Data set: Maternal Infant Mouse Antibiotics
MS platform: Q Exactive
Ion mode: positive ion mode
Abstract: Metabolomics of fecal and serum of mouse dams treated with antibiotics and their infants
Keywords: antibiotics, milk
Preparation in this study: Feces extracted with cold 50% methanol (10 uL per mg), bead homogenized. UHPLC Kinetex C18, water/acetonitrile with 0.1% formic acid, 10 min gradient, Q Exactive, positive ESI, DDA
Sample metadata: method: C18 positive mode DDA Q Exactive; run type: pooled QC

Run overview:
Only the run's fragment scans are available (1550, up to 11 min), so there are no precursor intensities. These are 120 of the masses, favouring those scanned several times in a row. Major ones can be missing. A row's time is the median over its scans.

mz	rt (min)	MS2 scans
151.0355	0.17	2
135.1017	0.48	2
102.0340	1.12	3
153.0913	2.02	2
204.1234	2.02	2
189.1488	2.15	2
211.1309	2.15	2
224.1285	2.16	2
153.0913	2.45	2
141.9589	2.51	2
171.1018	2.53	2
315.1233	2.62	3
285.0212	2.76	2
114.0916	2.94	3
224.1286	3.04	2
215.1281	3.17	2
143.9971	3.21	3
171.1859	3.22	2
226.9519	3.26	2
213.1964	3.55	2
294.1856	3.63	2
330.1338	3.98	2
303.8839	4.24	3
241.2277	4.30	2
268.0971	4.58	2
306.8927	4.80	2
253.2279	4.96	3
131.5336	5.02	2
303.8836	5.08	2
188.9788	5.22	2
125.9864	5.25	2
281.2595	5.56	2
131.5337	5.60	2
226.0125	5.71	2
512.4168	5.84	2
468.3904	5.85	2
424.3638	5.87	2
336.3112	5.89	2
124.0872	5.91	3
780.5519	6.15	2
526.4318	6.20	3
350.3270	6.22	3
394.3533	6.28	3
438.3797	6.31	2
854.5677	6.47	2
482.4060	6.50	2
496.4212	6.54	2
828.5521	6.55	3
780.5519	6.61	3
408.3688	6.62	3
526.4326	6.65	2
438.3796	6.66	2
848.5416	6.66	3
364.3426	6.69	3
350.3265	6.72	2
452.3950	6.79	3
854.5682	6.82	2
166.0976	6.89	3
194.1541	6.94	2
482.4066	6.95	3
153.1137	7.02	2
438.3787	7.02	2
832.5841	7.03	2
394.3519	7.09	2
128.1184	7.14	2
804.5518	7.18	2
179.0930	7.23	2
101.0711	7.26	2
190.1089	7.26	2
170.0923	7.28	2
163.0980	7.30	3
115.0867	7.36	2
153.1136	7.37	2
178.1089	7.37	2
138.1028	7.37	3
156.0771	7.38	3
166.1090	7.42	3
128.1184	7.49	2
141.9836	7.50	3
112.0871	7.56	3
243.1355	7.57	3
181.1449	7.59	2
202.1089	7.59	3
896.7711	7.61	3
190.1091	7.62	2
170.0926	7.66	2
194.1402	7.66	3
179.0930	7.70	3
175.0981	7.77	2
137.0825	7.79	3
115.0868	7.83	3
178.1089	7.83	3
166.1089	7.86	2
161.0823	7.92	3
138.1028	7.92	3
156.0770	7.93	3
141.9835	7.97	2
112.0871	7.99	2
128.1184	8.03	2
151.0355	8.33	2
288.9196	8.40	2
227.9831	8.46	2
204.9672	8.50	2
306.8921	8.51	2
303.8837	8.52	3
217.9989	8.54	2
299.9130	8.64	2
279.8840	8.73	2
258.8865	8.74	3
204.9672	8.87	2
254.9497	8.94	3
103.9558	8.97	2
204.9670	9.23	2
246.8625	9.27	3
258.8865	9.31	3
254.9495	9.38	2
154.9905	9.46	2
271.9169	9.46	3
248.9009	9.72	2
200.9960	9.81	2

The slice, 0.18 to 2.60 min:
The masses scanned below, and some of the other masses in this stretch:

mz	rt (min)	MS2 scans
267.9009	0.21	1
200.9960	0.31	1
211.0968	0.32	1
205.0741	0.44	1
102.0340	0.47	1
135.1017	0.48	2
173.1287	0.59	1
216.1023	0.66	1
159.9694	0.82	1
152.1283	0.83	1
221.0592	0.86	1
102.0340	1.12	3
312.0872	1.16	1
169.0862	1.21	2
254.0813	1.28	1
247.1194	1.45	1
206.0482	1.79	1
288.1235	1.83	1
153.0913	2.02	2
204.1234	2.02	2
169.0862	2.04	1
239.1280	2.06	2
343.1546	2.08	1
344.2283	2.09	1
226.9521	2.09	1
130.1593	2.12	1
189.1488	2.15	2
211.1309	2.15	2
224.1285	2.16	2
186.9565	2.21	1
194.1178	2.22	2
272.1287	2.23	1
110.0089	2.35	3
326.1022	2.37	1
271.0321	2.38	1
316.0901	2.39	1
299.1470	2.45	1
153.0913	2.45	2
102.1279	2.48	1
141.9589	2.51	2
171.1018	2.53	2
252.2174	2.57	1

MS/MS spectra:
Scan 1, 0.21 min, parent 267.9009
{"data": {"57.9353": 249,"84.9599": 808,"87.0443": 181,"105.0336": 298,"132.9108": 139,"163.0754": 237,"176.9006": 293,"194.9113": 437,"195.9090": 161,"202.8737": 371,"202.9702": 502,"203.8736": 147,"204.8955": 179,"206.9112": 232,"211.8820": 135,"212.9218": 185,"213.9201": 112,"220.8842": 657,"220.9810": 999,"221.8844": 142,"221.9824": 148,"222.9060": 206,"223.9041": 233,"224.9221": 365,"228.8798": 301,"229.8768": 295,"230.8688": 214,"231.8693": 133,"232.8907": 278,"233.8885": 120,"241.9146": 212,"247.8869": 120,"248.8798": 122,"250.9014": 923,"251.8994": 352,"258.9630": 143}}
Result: Likely inorganic or metal-containing ion.

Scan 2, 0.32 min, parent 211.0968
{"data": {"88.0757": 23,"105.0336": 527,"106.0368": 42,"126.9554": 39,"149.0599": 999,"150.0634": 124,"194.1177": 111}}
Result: Ion C11H15O4+, likely [M+H]+ of C11H14O4; structure open. Likely class: Benzene and substituted derivatives.
Peak formulas, by exact mass:
  m/z 105.0336 C7H5O+ (C4H10O3 lost)
  m/z 149.0599 C9H9O2+ (C2H6O2 lost)
Possible structures for C11H14O4 [M+H]+ (probability):
  2-(2-Hydroxyethoxy)ethyl benzoate, O=C(OCCOCCO)c1ccccc1: 57%
  other: 43%

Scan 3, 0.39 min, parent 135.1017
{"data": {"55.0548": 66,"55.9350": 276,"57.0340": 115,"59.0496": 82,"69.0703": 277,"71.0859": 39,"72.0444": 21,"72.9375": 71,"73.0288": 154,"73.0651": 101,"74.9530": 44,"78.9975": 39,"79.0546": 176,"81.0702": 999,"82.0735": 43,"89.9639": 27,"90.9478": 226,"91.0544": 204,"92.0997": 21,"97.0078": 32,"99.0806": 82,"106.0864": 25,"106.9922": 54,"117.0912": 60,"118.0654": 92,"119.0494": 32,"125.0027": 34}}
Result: Ion C6H15O3+, likely [M+H]+ of C6H14O3; structure open.
Peak formulas, by exact mass:
  m/z 55.0548 C4H7+
  m/z 57.0340 C3H5O+
  m/z 59.0496 C3H7O+ (C3H8O2 lost)
  m/z 69.0703 C5H9+
  m/z 73.0288 C3H5O2+
  m/z 73.0651 C4H9O+ (C2H6O2 lost)
  m/z 81.0702 C6H9+ (3 H2O lost)
  m/z 99.0806 C6H11O+ (2 H2O lost)
  m/z 117.0912 C6H13O2+ (H2O lost)
Possible structures for C6H14O3 [M+H]+ (probability):
  Trimethylolpropane, CCC(CO)(CO)CO: 27%
  1,2,6-Hexanetriol, OCCCCC(O)CO: 7%
  2-methylpentane-1,2,4-triol, CC(O)CC(C)(O)CO: 5%
  other: 61%

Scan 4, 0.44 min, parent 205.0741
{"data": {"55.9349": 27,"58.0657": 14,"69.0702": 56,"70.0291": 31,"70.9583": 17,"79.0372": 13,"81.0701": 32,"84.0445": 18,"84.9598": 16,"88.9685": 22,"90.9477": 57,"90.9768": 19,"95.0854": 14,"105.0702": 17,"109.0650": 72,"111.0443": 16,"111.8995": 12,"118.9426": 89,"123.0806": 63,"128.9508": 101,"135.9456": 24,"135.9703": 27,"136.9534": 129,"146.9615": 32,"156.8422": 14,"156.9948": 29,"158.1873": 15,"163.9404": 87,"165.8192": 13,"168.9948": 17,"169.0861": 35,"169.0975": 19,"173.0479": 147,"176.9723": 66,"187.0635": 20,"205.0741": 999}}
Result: Neutral losses: H2O to 187.0635, CH4O to 173.0479, HCl to 169.0975. Low-mass fragments fit 169.0975 C8H13N2O2+, 123.0806 C8H11O+, 111.0443 C6H7O2+, 109.0650 C7H9O+, 95.0854 C7H11+, 84.0445 C4H6NO+, 81.0701 C6H9+, 70.0291 C3H4NO+, 69.0702 C5H9+, 58.0657 C3H8N+. No confident formula. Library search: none.

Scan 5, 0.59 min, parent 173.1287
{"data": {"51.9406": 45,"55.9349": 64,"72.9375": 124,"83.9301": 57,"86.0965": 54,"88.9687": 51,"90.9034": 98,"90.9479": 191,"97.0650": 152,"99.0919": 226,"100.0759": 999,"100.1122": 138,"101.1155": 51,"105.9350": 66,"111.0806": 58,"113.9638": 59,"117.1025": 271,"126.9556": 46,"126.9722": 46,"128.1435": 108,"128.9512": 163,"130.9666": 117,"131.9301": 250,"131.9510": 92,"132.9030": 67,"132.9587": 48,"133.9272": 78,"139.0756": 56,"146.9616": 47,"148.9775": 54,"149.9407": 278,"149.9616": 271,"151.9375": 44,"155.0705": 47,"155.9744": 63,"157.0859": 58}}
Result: Ion C8H17N2O2+, likely [M+H]+ of C8H16N2O2; structure open. Likely class: Carboxylic acids and derivatives.
Peak formulas, by exact mass:
  m/z 86.0965 C5H12N+ (C3H5NO2 lost)
  m/z 97.0650 C6H9O+ (C2H8N2O lost)
  m/z 99.0919 C5H11N2+ (C3H6O2 lost)
  m/z 100.0759 C5H10NO+ (C3H7NO lost)
  m/z 100.1122 C6H14N+ (C2H3NO2 lost)
  m/z 111.0806 C7H11O+ (CH6N2O lost)
  m/z 117.1025 C5H13N2O+ (C3H4O lost)
Possible structures for C8H16N2O2 [M+H]+ (probability):
  N-[2-(propanoylamino)ethyl]propanamide, CCC(=O)NCCNC(=O)CC: 13%
  other: 87%

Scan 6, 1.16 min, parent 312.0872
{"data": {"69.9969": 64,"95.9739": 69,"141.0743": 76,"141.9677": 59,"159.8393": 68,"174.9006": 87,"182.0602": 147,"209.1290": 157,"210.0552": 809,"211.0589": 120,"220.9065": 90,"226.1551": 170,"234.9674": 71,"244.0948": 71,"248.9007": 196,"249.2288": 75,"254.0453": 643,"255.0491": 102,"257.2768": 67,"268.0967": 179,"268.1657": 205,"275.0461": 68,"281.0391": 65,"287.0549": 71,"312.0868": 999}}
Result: Best ion formula, uncertain: C17H14NO5+.
Peak formulas, by exact mass:
  m/z 182.0602 C12H8NO+ (C5H6O4 lost)
  m/z 210.0552 C13H8NO2+ (C4H6O3 lost)
  m/z 254.0453 C14H8NO4+ (C3H6O lost)
  m/z 268.0967 C16H14NO3+ (CO2 lost)
  m/z 312.0868 C17H14NO5+ (precursor)

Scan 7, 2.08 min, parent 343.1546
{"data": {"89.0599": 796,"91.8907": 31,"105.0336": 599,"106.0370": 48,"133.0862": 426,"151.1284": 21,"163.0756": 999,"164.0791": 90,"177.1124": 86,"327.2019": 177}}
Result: [M+H]+ of C20H22O5; probably Di(propylene glycol) dibenzoate, CC(COCC(C)OC(=O)c1ccccc1)OC(=O)c1ccccc1 or a near isomer. This scan alone may not settle the call.
Peak formulas, by exact mass:
  m/z 105.0336 C7H5O+
  m/z 163.0756 C10H11O2+ (C10H12O3 lost)
Possible structures for C20H22O5 [M+H]+ (probability):
  Di(propylene glycol) dibenzoate, CC(COCC(C)OC(=O)c1ccccc1)OC(=O)c1ccccc1: 43%
  2-(2-benzoyloxypropoxy)propyl benzoate, CC(COC(=O)c1ccccc1)OCC(C)OC(=O)c1ccccc1: 14%
  3-(3-benzoyloxypropoxy)propyl benzoate, O=C(OCCCOCCCOC(=O)c1ccccc1)c1ccccc1: 7%
  2-(1-benzoyloxypropan-2-yloxy)propyl benzoate, CC(COC(=O)c1ccccc1)OC(C)COC(=O)c1ccccc1: 4%
  other: 32%

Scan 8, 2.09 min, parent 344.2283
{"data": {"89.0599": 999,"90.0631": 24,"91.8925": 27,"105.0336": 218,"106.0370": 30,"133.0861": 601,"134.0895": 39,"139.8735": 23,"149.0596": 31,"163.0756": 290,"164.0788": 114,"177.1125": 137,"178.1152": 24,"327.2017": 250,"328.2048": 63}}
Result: Likely heptaethylene glycol, OCCOCCOCCOCCOCCOCCOCCO (C14H30O8, [M+NH4]+). Likely class: Organooxygen compounds.
Peak formulas, by exact mass:
  m/z 89.0599 C4H9O2+
  m/z 105.0336 C7H5O+
  m/z 133.0861 C6H13O3+
  m/z 163.0756 C10H11O2+
  m/z 177.1125 C8H17O4+
  m/z 327.2017 C14H31O8+ (NH3 lost)
Possible structures for C14H30O8 [M+NH4]+ (probability):
  heptaethylene glycol, OCCOCCOCCOCCOCCOCCOCCO: 88%
  other: 12%

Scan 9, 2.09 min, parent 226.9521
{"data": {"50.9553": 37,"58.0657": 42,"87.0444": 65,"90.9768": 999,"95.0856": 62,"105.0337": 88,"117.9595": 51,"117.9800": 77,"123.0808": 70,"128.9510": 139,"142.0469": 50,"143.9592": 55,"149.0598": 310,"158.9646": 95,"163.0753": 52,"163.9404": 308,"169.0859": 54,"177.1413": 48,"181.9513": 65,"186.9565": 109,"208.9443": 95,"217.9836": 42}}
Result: Likely salt cluster ion.

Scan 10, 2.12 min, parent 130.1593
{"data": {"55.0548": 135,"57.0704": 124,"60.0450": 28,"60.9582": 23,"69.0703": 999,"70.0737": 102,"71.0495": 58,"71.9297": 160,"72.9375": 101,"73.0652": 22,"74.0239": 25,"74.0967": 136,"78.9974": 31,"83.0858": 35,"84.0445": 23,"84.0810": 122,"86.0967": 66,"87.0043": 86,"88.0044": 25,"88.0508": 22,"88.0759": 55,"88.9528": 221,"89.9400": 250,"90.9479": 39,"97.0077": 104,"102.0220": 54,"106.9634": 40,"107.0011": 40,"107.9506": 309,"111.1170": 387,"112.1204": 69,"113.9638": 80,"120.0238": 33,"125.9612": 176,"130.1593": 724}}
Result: Best ion formula, uncertain: C8H20N+.

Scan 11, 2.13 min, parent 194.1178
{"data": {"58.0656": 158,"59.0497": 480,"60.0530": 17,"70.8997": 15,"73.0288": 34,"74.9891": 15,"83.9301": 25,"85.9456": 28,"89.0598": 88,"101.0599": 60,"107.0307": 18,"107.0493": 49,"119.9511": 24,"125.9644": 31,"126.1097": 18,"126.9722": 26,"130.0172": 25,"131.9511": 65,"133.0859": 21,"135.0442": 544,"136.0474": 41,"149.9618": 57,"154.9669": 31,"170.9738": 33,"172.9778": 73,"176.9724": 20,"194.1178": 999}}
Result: Best ion formula, uncertain: C11H16NO2+.
Peak formulas, by exact mass:
  m/z 58.0656 C3H8N+ (C8H8O2 lost)
  m/z 59.0497 C3H7O+ (C8H9NO lost)
  m/z 73.0288 C3H5O2+ (C8H11N lost)
  m/z 101.0599 C5H9O2+ (C6H7N lost)
  m/z 107.0493 C7H7O+ (C4H9NO lost)
  m/z 135.0442 C8H7O2+ (C3H9N lost)
  m/z 194.1178 C11H16NO2+ (precursor)
Possible structures for C11H16NO2 [M]+ (probability):
  (3-carboxyphenyl)methyl-trimethylazanium, C[N+](C)(C)Cc1cccc(C(=O)O)c1: 36%
  (4-carboxyphenyl)methyl-trimethylazanium, C[N+](C)(C)Cc1ccc(C(=O)O)cc1: 5%
  other: 59%

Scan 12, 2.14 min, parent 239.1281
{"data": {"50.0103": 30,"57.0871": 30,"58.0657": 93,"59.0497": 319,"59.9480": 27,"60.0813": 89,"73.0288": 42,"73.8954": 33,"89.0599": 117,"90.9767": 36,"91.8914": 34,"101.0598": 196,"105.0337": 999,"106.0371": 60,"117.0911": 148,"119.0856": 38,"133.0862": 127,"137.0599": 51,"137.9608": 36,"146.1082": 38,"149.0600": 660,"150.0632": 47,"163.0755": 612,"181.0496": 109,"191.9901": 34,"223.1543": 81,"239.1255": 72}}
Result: Best ion formula, uncertain: C13H19O4+.
Peak formulas, by exact mass:
  m/z 59.0497 C3H7O+ (C10H12O3 lost)
  m/z 73.0288 C3H5O2+ (C10H14O2 lost)
  m/z 89.0599 C4H9O2+ (C9H10O2 lost)
  m/z 101.0598 C5H9O2+ (C8H10O2 lost)
  m/z 105.0337 C7H5O+ (C6H14O3 lost)
  m/z 117.0911 C6H13O2+ (C7H6O2 lost)
  m/z 133.0862 C6H13O3+ (C7H6O lost)
  m/z 137.0599 C8H9O2+ (C5H10O2 lost)
  m/z 149.0600 C9H9O2+ (C4H10O2 lost)
  m/z 163.0755 C10H11O2+ (C3H8O2 lost)
  m/z 181.0496 C9H9O4+ (C4H10 lost)
  m/z 239.1255 C13H19O4+ (precursor)

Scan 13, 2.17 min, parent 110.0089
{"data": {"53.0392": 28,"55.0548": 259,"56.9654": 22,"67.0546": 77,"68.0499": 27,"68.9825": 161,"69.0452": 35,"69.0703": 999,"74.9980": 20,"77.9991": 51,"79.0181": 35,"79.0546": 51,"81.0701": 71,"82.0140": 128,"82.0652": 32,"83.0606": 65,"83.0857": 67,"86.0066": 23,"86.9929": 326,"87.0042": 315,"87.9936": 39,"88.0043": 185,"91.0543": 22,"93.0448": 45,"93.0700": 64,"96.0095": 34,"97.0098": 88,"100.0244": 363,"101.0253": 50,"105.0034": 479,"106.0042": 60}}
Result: Likely magnesium adduct ion: MgC3H4NO2+. This scan alone may not settle the call.

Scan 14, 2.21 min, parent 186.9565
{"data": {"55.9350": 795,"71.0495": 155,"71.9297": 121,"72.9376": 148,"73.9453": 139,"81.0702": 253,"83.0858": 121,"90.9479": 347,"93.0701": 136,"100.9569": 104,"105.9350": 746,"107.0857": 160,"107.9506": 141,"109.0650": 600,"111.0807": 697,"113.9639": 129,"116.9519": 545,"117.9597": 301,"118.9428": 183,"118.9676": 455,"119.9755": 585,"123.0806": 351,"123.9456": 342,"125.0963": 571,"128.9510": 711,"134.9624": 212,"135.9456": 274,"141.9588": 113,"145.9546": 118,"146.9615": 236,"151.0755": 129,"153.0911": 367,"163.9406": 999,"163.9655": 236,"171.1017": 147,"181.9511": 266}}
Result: Likely inorganic or metal-containing ion.

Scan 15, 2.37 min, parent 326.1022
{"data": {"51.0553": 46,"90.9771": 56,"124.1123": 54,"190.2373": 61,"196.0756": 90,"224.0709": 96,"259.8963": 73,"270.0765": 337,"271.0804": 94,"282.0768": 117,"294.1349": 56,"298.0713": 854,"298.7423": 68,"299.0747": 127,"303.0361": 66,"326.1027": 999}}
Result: Ion C18H16NO5+, likely [M+H]+ of C18H15NO5; structure open.
Peak formulas, by exact mass:
  m/z 196.0756 C13H10NO+ (C5H6O4 lost)
  m/z 224.0709 C14H10NO2+ (C4H6O3 lost)
  m/z 270.0765 C15H12NO4+ (C3H4O lost)
  m/z 282.0768 C16H12NO4+ (C2H4O lost)
  m/z 298.0713 C16H12NO5+ (C2H4 lost)
  m/z 326.1027 C18H16NO5+ (precursor)

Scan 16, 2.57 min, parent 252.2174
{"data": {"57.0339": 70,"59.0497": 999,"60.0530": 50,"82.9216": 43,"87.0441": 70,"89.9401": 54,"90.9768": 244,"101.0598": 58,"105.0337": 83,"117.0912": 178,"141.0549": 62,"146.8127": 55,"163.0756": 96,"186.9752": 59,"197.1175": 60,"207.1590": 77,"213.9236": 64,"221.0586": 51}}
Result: No confident formula. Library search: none.

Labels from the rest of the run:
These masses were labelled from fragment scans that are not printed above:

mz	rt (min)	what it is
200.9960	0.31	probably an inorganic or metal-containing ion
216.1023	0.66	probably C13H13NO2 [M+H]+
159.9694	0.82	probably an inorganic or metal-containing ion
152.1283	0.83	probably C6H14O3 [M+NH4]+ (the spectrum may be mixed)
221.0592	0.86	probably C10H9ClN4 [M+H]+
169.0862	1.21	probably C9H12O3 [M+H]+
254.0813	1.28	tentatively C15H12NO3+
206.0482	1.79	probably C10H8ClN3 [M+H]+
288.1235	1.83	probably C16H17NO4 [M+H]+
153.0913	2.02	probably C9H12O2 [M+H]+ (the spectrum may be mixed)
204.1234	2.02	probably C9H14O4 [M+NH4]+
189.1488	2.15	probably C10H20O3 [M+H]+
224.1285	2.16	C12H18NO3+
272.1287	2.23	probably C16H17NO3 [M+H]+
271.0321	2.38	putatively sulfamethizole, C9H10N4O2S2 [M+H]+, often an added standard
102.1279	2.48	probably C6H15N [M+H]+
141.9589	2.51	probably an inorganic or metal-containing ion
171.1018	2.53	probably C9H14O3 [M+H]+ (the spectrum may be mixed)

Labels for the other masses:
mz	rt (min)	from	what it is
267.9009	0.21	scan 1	probably an inorganic or metal-containing ion
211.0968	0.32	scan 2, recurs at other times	probably C11H14O4 [M+H]+ (perhaps background, or a peak's tail)
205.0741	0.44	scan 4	unlabelled
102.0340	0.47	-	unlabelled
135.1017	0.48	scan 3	probably C6H14O3 [M+H]+
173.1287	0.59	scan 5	probably C8H16N2O2 [M+H]+
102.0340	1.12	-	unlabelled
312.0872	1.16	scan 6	tentatively C17H14NO5+
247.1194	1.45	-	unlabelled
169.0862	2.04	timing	probably [M+H-H2O]+ of the molecule that gives 204.1234 (C9H14O4)
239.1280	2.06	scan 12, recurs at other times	tentatively C13H19O4+ (perhaps background, or a peak's tail)
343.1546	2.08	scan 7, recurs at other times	likely Di(propylene glycol) dibenzoate or an isomer, C20H22O5 [M+H]+, usually a lab contaminant (perhaps background, or a peak's tail)
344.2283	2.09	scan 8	likely heptaethylene glycol, C14H30O8 [M+NH4]+, usually a lab contaminant
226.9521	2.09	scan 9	probably a salt cluster ion
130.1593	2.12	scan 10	tentatively C8H20N+
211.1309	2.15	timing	probably [M+Na]+ of the molecule that gives 189.1488 (C10H20O3)
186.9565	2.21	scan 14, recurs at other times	probably an inorganic or metal-containing ion (perhaps background, or a peak's tail)
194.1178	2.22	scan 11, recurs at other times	tentatively C11H16NO2+ (perhaps background, or a peak's tail)
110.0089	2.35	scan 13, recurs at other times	probably a magnesium adduct ion (perhaps background, or a peak's tail)
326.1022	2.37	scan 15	probably C18H15NO5 [M+H]+
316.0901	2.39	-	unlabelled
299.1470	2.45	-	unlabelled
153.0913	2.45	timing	probably [M+H-H2O]+ of the molecule that gives 171.1018 (C9H14O3)
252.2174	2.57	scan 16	unlabelled

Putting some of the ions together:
- At 2.02 min, 2 masses probably come from one molecule, C9H14O4: 204.1234 [M+NH4]+ and 169.0862 [M+H-H2O]+.
- At 2.15 min, 2 masses probably come from one molecule, C10H20O3: 189.1488 [M+H]+ and 211.1309 [M+Na]+.
- At 2.53 min, 2 masses probably come from one molecule, C9H14O3: 171.1018 [M+H]+ and 153.0913 [M+H-H2O]+.